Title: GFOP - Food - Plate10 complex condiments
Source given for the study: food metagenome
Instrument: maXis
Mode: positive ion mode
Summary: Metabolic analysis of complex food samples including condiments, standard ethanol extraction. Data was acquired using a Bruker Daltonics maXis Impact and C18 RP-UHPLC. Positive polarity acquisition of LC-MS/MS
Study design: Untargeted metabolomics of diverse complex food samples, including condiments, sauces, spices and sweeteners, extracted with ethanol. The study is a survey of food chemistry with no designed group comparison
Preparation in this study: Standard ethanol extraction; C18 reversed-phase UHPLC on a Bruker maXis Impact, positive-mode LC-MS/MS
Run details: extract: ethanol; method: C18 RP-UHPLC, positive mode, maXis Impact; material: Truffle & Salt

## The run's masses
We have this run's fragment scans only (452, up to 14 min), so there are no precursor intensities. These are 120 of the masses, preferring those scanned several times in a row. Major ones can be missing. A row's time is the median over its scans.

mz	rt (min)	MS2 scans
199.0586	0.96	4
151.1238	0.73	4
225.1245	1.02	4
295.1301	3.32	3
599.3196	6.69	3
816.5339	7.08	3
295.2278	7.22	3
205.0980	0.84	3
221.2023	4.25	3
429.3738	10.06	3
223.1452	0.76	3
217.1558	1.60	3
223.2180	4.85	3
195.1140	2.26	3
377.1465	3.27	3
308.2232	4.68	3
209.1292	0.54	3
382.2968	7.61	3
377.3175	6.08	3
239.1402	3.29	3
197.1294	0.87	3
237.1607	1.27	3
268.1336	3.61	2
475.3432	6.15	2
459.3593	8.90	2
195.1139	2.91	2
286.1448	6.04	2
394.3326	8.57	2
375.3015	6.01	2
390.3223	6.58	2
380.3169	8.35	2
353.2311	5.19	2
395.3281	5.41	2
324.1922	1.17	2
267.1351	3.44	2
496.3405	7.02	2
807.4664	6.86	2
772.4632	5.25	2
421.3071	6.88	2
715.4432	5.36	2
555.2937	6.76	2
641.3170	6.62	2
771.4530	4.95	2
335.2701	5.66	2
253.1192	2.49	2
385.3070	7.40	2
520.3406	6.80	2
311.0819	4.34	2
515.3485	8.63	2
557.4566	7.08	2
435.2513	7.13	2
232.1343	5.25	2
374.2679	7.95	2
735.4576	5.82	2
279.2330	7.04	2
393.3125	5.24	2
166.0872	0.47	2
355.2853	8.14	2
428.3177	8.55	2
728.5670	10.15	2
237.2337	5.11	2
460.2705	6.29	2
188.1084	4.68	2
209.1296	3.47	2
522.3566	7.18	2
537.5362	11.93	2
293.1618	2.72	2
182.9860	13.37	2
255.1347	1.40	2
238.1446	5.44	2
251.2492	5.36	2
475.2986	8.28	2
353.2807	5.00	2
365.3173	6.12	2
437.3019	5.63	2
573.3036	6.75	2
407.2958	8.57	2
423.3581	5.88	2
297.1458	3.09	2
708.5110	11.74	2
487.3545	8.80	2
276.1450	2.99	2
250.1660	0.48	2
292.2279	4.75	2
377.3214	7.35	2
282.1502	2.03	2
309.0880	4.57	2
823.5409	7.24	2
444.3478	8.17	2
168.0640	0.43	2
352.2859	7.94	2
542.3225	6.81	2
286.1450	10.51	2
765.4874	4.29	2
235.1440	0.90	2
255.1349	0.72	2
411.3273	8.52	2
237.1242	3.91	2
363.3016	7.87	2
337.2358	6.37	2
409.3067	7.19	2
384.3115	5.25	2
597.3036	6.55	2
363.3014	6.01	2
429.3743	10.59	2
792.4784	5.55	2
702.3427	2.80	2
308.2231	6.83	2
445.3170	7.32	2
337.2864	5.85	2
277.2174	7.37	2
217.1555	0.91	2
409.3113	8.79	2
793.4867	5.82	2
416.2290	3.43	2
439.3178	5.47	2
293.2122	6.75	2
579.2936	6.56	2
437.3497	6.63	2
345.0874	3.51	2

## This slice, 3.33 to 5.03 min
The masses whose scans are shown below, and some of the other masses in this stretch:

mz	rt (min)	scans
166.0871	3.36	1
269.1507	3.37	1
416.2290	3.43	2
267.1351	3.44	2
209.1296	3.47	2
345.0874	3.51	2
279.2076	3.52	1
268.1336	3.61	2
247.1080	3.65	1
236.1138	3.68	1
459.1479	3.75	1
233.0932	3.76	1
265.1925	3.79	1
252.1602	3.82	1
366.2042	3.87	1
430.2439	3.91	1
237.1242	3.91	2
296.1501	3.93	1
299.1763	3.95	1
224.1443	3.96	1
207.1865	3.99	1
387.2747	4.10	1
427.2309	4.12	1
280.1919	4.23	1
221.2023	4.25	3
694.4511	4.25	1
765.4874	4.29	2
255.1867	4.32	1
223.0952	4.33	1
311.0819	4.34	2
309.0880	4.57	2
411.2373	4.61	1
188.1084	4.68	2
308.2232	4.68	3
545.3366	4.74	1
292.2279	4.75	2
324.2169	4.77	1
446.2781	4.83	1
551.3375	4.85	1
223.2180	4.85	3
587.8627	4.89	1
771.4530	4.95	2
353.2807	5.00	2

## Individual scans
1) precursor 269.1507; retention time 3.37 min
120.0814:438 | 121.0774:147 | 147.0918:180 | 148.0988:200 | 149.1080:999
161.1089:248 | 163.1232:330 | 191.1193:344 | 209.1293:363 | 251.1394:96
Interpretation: Ion C13H21N2O4+, likely [M+H]+ of C13H20N2O4; structure open.
Assigned peaks: 251.1394: C13H19N2O3+ (H2O lost) | 209.1293: C11H17N2O2+ (C2H4O2 lost) | 191.1193: C11H15N2O+ (C2H6O3 lost) | 163.1232: C10H15N2+ | 161.1089: C10H13N2+ | 149.1080: C9H13N2+ | 148.0988: C6H14NO3+ | 147.0918: C9H11N2+ | 121.0774: C7H9N2+ | 120.0814: C8H10N+

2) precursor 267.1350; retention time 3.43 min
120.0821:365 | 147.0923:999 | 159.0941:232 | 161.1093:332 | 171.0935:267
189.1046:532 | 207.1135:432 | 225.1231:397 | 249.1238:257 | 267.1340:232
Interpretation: Ion C13H19N2O4+, likely [M+H]+ of C13H18N2O4; structure open.
Assigned peaks: 267.1340: precursor | 249.1238: C13H17N2O3+ (H2O lost) | 207.1135: C11H15N2O2+ (C2H4O2 lost) | 189.1046: C11H13N2O+ (C2H6O3 lost) | 171.0935: C11H11N2+ | 161.1093: C10H13N2+ | 147.0923: C9H11N2+ | 120.0821: C8H10N+

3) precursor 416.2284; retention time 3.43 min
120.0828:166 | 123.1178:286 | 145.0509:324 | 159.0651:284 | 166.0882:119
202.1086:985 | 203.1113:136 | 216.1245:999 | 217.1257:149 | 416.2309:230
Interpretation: Ion C20H34NO8+, likely [M+H]+ of C20H33NO8; structure open.
Assigned peaks: 416.2309: precursor | 216.1245: C10H18NO4+ | 202.1086: C9H16NO4+ | 166.0882: C9H12NO2+ | 145.0509: C6H9O4+ | 123.1178: C9H15+
Possible structures for C20H33NO8 [M+H]+ (probability): COC(=O)CCC(=O)OC1CC(C)(C)N(CCOC(=O)CCC(=O)O)C(C)(C)C1 (in silico) 0.21 | not listed 0.79

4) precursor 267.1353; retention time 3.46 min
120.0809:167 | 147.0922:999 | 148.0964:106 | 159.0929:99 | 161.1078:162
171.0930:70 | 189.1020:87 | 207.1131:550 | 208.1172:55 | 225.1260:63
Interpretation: Ion C13H19N2O4+, likely [M+H]+ of C13H18N2O4; structure open.
Assigned peaks: 225.1260: C11H17N2O3+ (C2H2O lost) | 207.1131: C11H15N2O2+ (C2H4O2 lost) | 171.0930: C11H11N2+ | 161.1078: C10H13N2+ | 159.0929: C10H11N2+ | 147.0922: C9H11N2+ | 120.0809: C8H10N+

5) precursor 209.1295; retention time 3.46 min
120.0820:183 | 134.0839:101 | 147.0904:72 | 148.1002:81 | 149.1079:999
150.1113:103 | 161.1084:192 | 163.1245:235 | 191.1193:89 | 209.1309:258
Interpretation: Composition C11H17N2O2+; not identified further.
Assigned peaks: 209.1309: precursor | 191.1193: C11H15N2O+ (H2O lost) | 163.1245: C10H15N2+ (CH2O2 lost) | 161.1084: C10H13N2+ (CH4O2 lost) | 149.1079: C9H13N2+ (C2H4O2 lost) | 134.0839: C8H10N2+• | 120.0820: C8H10N+ (C3H7NO2 lost)

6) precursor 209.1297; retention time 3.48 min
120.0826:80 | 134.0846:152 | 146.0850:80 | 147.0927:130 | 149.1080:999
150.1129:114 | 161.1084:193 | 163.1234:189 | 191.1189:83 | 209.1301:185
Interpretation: Composition C11H17N2O2+; not identified further.
Assigned peaks: 209.1301: precursor | 191.1189: C11H15N2O+ (H2O lost) | 163.1234: C10H15N2+ (CH2O2 lost) | 161.1084: C10H13N2+ (CH4O2 lost) | 149.1080: C9H13N2+ (C2H4O2 lost) | 147.0927: C9H11N2+ (C2H6O2 lost) | 134.0846: C8H10N2+• | 120.0826: C8H10N+ (C3H7NO2 lost)

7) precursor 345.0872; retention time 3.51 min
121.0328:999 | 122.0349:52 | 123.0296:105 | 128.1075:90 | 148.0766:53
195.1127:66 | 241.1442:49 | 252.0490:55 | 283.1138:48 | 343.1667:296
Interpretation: Formula candidates: C12H17N4O6S+, score 0.15. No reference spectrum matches.

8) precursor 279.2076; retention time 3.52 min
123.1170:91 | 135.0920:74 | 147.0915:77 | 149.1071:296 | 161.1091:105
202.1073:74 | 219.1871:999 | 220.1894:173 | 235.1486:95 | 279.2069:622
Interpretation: Tentative composition C16H27N2O2+.
Assigned peaks: 279.2069: precursor | 219.1871: C14H23N2+ (C2H4O2 lost) | 161.1091: C10H13N2+ | 135.0920: C8H11N2+ | 123.1170: C9H15+

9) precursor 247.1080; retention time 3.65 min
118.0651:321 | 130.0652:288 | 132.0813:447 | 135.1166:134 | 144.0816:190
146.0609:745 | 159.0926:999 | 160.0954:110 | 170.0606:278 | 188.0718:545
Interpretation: Level 2: N-Acetyltryptophan | C13H14N2O3 | [M+H]+ | CC(O)=NC(Cc1c[nH]c2ccccc12)C(=O)O.
Assigned peaks: 188.0718: C11H10NO2+ from *C(Cc1c[nH]c2ccccc12)C(=O)O | 170.0606: C11H8NO+ (C2H7NO2 lost) | 159.0926: C10H11N2+ tryptophan immonium | 146.0609: C9H8NO+ | 144.0816: C10H10N+ | 132.0813: C9H10N+ from *Cc1c[nH]c2ccccc12 | 130.0652: C9H8N+ indolylmethyl (quinolinium) | 118.0651: C8H8N+ from *c1c[nH]c2ccccc12

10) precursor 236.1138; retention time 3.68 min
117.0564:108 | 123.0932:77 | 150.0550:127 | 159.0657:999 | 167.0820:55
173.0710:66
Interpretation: Tentatively triacetin, CC(=O)OCC(COC(C)=O)OC(C)=O (C9H14O6, [M+NH4]+).
Assigned peaks: 159.0657: C7H11O4+ (C2H7NO2 lost) | 150.0550: C8H8NO2+ | 117.0564: C5H9O3+
Possible structures for C9H14O6 [M+NH4]+ (probability): triacetin, CC(=O)OCC(COC(C)=O)OC(C)=O 0.55 | not listed 0.45

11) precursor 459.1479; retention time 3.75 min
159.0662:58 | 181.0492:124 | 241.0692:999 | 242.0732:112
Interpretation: Comes out with scan 10, and the two masses fit one molecule, C9H14O6, as [M+NH4]+ there and [2M+Na]+ here. So this ion is probably C18H28NaO12+.
Assigned peaks: 241.0692: C9H14NaO6+ | 181.0492: C7H10NaO4+ | 159.0662: C7H11O4+

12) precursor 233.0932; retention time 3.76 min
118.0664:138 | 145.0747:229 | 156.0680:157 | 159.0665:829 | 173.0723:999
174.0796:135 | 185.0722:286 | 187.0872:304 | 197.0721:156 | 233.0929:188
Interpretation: Ion C12H13N2O3+, likely [M+H]+ of C12H12N2O3; structure open.
Assigned peaks: 233.0929: precursor | 197.0721: C12H9N2O+ (2 H2O lost) | 187.0872: C11H11N2O+ (CH2O2 lost) | 185.0722: C11H9N2O+ (CH4O2 lost) | 174.0796: C10H10N2O+• | 173.0723: C10H9N2O+ (C2H4O2 lost) | 118.0664: C8H8N+

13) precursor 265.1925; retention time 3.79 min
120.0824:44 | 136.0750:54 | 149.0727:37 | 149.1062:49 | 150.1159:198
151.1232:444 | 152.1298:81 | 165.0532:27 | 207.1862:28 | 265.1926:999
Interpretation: Composition C15H25N2O2+; not identified further. Likely class: Carboxylic acids and derivatives.
Assigned peaks: 265.1926: precursor | 207.1862: C13H23N2+ (C2H2O2 lost) | 151.1232: C9H15N2+ | 150.1159: C9H14N2+• | 149.0727: C8H9N2O+ | 120.0824: C8H10N+

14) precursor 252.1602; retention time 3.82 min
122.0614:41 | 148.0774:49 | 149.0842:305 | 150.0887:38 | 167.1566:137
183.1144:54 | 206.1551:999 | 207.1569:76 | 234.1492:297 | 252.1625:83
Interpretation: Ion C14H22NO3+, likely [M+H]+ of C14H21NO3; structure open.
Assigned peaks: 252.1625: precursor | 234.1492: C14H20NO2+ (H2O lost) | 206.1551: C13H20NO+ (CH2O2 lost) | 149.0842: C9H11NO+• | 148.0774: C9H10NO+ | 122.0614: C7H8NO+

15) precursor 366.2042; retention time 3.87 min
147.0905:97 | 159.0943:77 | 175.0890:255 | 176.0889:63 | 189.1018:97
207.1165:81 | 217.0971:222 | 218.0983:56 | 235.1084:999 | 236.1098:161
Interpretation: Ion C18H28N3O5+, likely [M+H]+ of C18H27N3O5; structure open. A better scan would help confirm this.
Assigned peaks: 235.1084: C12H15N2O3+
Possible structures for C18H27N3O5 [M+H]+ (probability): Ser-Leu-Phe, CC(C)CC(NC(=O)C(N)CO)C(=O)NC(Cc1ccccc1)C(=O)O 0.19 | Ser-Ile-Phe, CCC(C)C(NC(=O)C(N)CO)C(=O)NC(Cc1ccccc1)C(=O)O 0.05 | not listed 0.76

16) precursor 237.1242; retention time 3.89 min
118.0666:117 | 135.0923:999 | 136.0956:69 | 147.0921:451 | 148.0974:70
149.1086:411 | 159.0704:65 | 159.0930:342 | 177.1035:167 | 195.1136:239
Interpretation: Ion C12H17N2O3+, likely [M+H]+ of C12H16N2O3; structure open.
Assigned peaks: 195.1136: C10H15N2O2+ (C2H2O lost) | 177.1035: C10H13N2O+ (C2H4O2 lost) | 159.0930: C10H11N2+ (C2H6O3 lost) | 149.1086: C9H13N2+ (C3H4O3 lost) | 147.0921: C9H11N2+ (C3H6O3 lost) | 135.0923: C8H11N2+ | 118.0666: C8H8N+

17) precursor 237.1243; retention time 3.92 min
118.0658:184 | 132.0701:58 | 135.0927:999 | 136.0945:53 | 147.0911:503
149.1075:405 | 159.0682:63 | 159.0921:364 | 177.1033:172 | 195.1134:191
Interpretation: Ion C12H17N2O3+, likely [M+H]+ of C12H16N2O3; structure open.
Assigned peaks: 195.1134: C10H15N2O2+ (C2H2O lost) | 177.1033: C10H13N2O+ (C2H4O2 lost) | 159.0921: C10H11N2+ (C2H6O3 lost) | 149.1075: C9H13N2+ (C3H4O3 lost) | 135.0927: C8H11N2+ | 118.0658: C8H8N+

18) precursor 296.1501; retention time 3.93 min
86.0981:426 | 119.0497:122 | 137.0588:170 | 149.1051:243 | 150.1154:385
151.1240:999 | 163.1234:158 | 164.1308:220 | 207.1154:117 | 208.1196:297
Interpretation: Small ions: 163.1234 C10H15N2+, 151.1240 C9H15N2+. Formula: undetermined. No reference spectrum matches.

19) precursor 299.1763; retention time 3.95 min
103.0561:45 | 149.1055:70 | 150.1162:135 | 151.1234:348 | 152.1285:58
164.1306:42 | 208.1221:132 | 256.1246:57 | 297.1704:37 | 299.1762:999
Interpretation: Small ions: 151.1234 C9H15N2+. Formula candidates: C18H23N2O2+, score 0.39. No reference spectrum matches.

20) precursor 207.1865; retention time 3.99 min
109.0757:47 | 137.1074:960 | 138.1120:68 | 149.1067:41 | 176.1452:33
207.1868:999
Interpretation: Ion C13H23N2+, likely [M+H]+ of C13H22N2; structure open.
Assigned peaks: 207.1868: precursor | 137.1074: C8H13N2+ (C5H10 lost)
Possible structures for C13H22N2 [M+H]+ (probability): 3-N,3-N-dimethyl-1-N-pentan-2-ylbenzene-1,3-diamine, CCCC(C)Nc1cccc(N(C)C)c1 0.11 | not listed 0.89

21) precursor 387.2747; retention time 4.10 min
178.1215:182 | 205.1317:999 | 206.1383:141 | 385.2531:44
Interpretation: Composition C20H36N4NaO2+; not identified further.
Assigned peaks: 205.1317: C10H18N2NaO+ | 178.1215: C9H17NNaO+

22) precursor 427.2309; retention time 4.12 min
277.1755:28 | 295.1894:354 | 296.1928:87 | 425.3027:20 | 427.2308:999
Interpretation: Tentative composition C20H36NaO8+.
Assigned peaks: 427.2308: precursor | 295.1894: C15H28NaO4+

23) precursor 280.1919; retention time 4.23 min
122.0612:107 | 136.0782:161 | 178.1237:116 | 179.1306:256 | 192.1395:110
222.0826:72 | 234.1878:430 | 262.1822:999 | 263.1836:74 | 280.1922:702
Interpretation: Tentative composition C16H26NO3+. This spectrum alone may not be enough to confirm it.
Assigned peaks: 280.1922: precursor | 262.1822: C16H24NO2+ (H2O lost) | 234.1878: C15H24NO+ (CH2O2 lost) | 192.1395: C12H18NO+ (C4H8O2 lost) | 179.1306: C11H17NO+• | 178.1237: C11H16NO+ | 122.0612: C7H8NO+

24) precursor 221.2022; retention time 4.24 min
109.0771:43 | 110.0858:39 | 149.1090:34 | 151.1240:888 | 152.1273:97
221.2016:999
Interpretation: Composition C14H25N2+; not identified further.
Assigned peaks: 221.2016: precursor | 151.1240: C9H15N2+ (C5H10 lost) | 109.0771: C6H9N2+

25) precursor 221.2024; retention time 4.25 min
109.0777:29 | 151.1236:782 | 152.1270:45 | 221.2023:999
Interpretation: Composition C14H25N2+; not identified further.
Assigned peaks: 221.2023: precursor | 151.1236: C9H15N2+ (C5H10 lost)

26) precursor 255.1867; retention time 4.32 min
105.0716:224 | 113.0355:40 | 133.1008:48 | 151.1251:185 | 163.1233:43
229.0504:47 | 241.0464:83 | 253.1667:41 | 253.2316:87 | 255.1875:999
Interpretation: Ion C17H23N2+, likely [M+H]+ of C17H22N2; structure open.

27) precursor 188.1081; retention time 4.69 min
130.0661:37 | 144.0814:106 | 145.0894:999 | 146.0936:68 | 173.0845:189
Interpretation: Ion C12H14NO+, likely [M+H]+ of C12H13NO; structure open.
Assigned peaks: 173.0845: C11H11NO+• | 145.0894: C10H11N+• | 144.0814: C10H10N+ (C2H4O lost)

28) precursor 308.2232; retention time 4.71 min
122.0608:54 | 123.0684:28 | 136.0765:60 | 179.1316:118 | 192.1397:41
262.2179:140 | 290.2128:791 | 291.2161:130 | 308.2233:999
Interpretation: Ion C18H30NO3+, likely [M+H]+ of C18H29NO3; structure open. Likely class: Pyridines and derivatives.
Assigned peaks: 308.2233: precursor | 290.2128: C18H28NO2+ (H2O lost) | 262.2179: C17H28NO+ (CH2O2 lost) | 192.1397: C12H18NO+ | 179.1316: C11H17NO+• | 136.0765: C8H10NO+ | 122.0608: C7H8NO+

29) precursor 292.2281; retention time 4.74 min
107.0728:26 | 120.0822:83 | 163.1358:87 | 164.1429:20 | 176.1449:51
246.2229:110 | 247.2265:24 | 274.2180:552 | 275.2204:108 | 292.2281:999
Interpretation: Ion C18H30NO2+, likely [M+H]+ of C18H29NO2; structure open.
Assigned peaks: 292.2281: precursor | 274.2180: C18H28NO+ (H2O lost) | 246.2229: C17H28N+ (CH2O2 lost) | 176.1449: C12H18N+ | 163.1358: C11H17N+• | 120.0822: C8H10N+

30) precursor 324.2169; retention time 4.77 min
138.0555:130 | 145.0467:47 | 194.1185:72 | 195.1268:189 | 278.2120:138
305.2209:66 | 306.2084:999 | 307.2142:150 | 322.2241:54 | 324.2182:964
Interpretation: Ion C18H30NO4+, likely [M+H]+ of C18H29NO4; structure open.
Assigned peaks: 324.2182: precursor | 306.2084: C18H28NO3+ (H2O lost) | 278.2120: C17H28NO2+ (CH2O2 lost) | 195.1268: C11H17NO2+• | 194.1185: C11H16NO2+ | 138.0555: C7H8NO2+

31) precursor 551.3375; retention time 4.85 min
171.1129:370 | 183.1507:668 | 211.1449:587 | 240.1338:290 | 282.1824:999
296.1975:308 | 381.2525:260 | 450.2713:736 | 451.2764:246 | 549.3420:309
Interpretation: Formula: undetermined. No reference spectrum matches.

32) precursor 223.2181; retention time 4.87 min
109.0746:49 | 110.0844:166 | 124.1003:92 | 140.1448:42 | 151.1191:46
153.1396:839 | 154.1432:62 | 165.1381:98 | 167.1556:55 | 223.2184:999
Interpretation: Ion C14H27N2+, likely [M+H]+ of C14H26N2; structure open.
Assigned peaks: 223.2184: precursor | 167.1556: C10H19N2+ (C4H8 lost) | 153.1396: C9H17N2+ (C5H10 lost) | 140.1448: C9H18N+ (C5H9N lost)

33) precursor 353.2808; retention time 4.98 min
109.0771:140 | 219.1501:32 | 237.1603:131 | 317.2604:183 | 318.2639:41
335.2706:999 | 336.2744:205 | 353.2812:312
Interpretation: Tentative composition C20H37N2O3+.
Assigned peaks: 353.2812: precursor | 335.2706: C20H35N2O2+ (H2O lost) | 317.2604: C20H33N2O+ (2 H2O lost) | 237.1603: C13H21N2O2+ | 109.0771: C6H9N2+

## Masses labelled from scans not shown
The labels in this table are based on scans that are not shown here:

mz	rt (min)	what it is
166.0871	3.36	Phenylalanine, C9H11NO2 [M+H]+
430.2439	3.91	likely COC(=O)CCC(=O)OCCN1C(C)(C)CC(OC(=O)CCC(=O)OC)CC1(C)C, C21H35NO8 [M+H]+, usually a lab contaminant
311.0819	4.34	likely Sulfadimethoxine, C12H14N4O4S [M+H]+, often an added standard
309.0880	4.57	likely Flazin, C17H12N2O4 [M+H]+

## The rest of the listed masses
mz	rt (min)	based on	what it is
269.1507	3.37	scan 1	probably C13H20N2O4 [M+H]+
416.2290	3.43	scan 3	probably C20H33NO8 [M+H]+
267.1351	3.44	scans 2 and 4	probably C13H18N2O4 [M+H]+
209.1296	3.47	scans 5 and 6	C11H17N2O2+
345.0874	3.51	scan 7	no label
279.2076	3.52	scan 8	tentatively C16H27N2O2+
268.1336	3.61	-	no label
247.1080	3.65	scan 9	putatively N-Acetyltryptophan, C13H14N2O3 [M+H]+
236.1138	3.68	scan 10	tentatively triacetin, C9H14O6 [M+NH4]+
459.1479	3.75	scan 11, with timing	probably [2M+Na]+ of the molecule that gives 236.1138 (tentatively triacetin)
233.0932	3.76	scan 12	probably C12H12N2O3 [M+H]+
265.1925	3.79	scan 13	C15H25N2O2+
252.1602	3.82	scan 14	probably C14H21NO3 [M+H]+
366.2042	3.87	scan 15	probably C18H27N3O5 [M+H]+
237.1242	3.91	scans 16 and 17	probably C12H16N2O3 [M+H]+
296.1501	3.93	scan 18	no label
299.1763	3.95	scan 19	no label
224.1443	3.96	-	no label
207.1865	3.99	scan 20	probably C13H22N2 [M+H]+
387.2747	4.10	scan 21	C20H36N4NaO2+
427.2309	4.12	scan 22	tentatively C20H36NaO8+
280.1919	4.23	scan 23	tentatively C16H26NO3+
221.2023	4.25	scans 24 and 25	C14H25N2+
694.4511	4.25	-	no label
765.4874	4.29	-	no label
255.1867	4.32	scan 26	probably C17H22N2 [M+H]+
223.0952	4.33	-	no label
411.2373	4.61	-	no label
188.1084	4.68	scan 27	probably C12H13NO [M+H]+
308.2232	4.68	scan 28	probably C18H29NO3 [M+H]+
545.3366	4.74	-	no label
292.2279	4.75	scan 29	probably C18H29NO2 [M+H]+
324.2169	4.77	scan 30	probably C18H29NO4 [M+H]+
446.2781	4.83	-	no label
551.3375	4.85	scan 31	no label
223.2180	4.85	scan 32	probably C14H26N2 [M+H]+
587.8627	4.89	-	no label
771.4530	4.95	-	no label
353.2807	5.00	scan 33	tentatively C20H37N2O3+

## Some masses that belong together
- At 3.68 min, 2 masses probably come from one molecule, tentatively triacetin (C9H14O6): 236.1138 [M+NH4]+ and 459.1479 [2M+Na]+.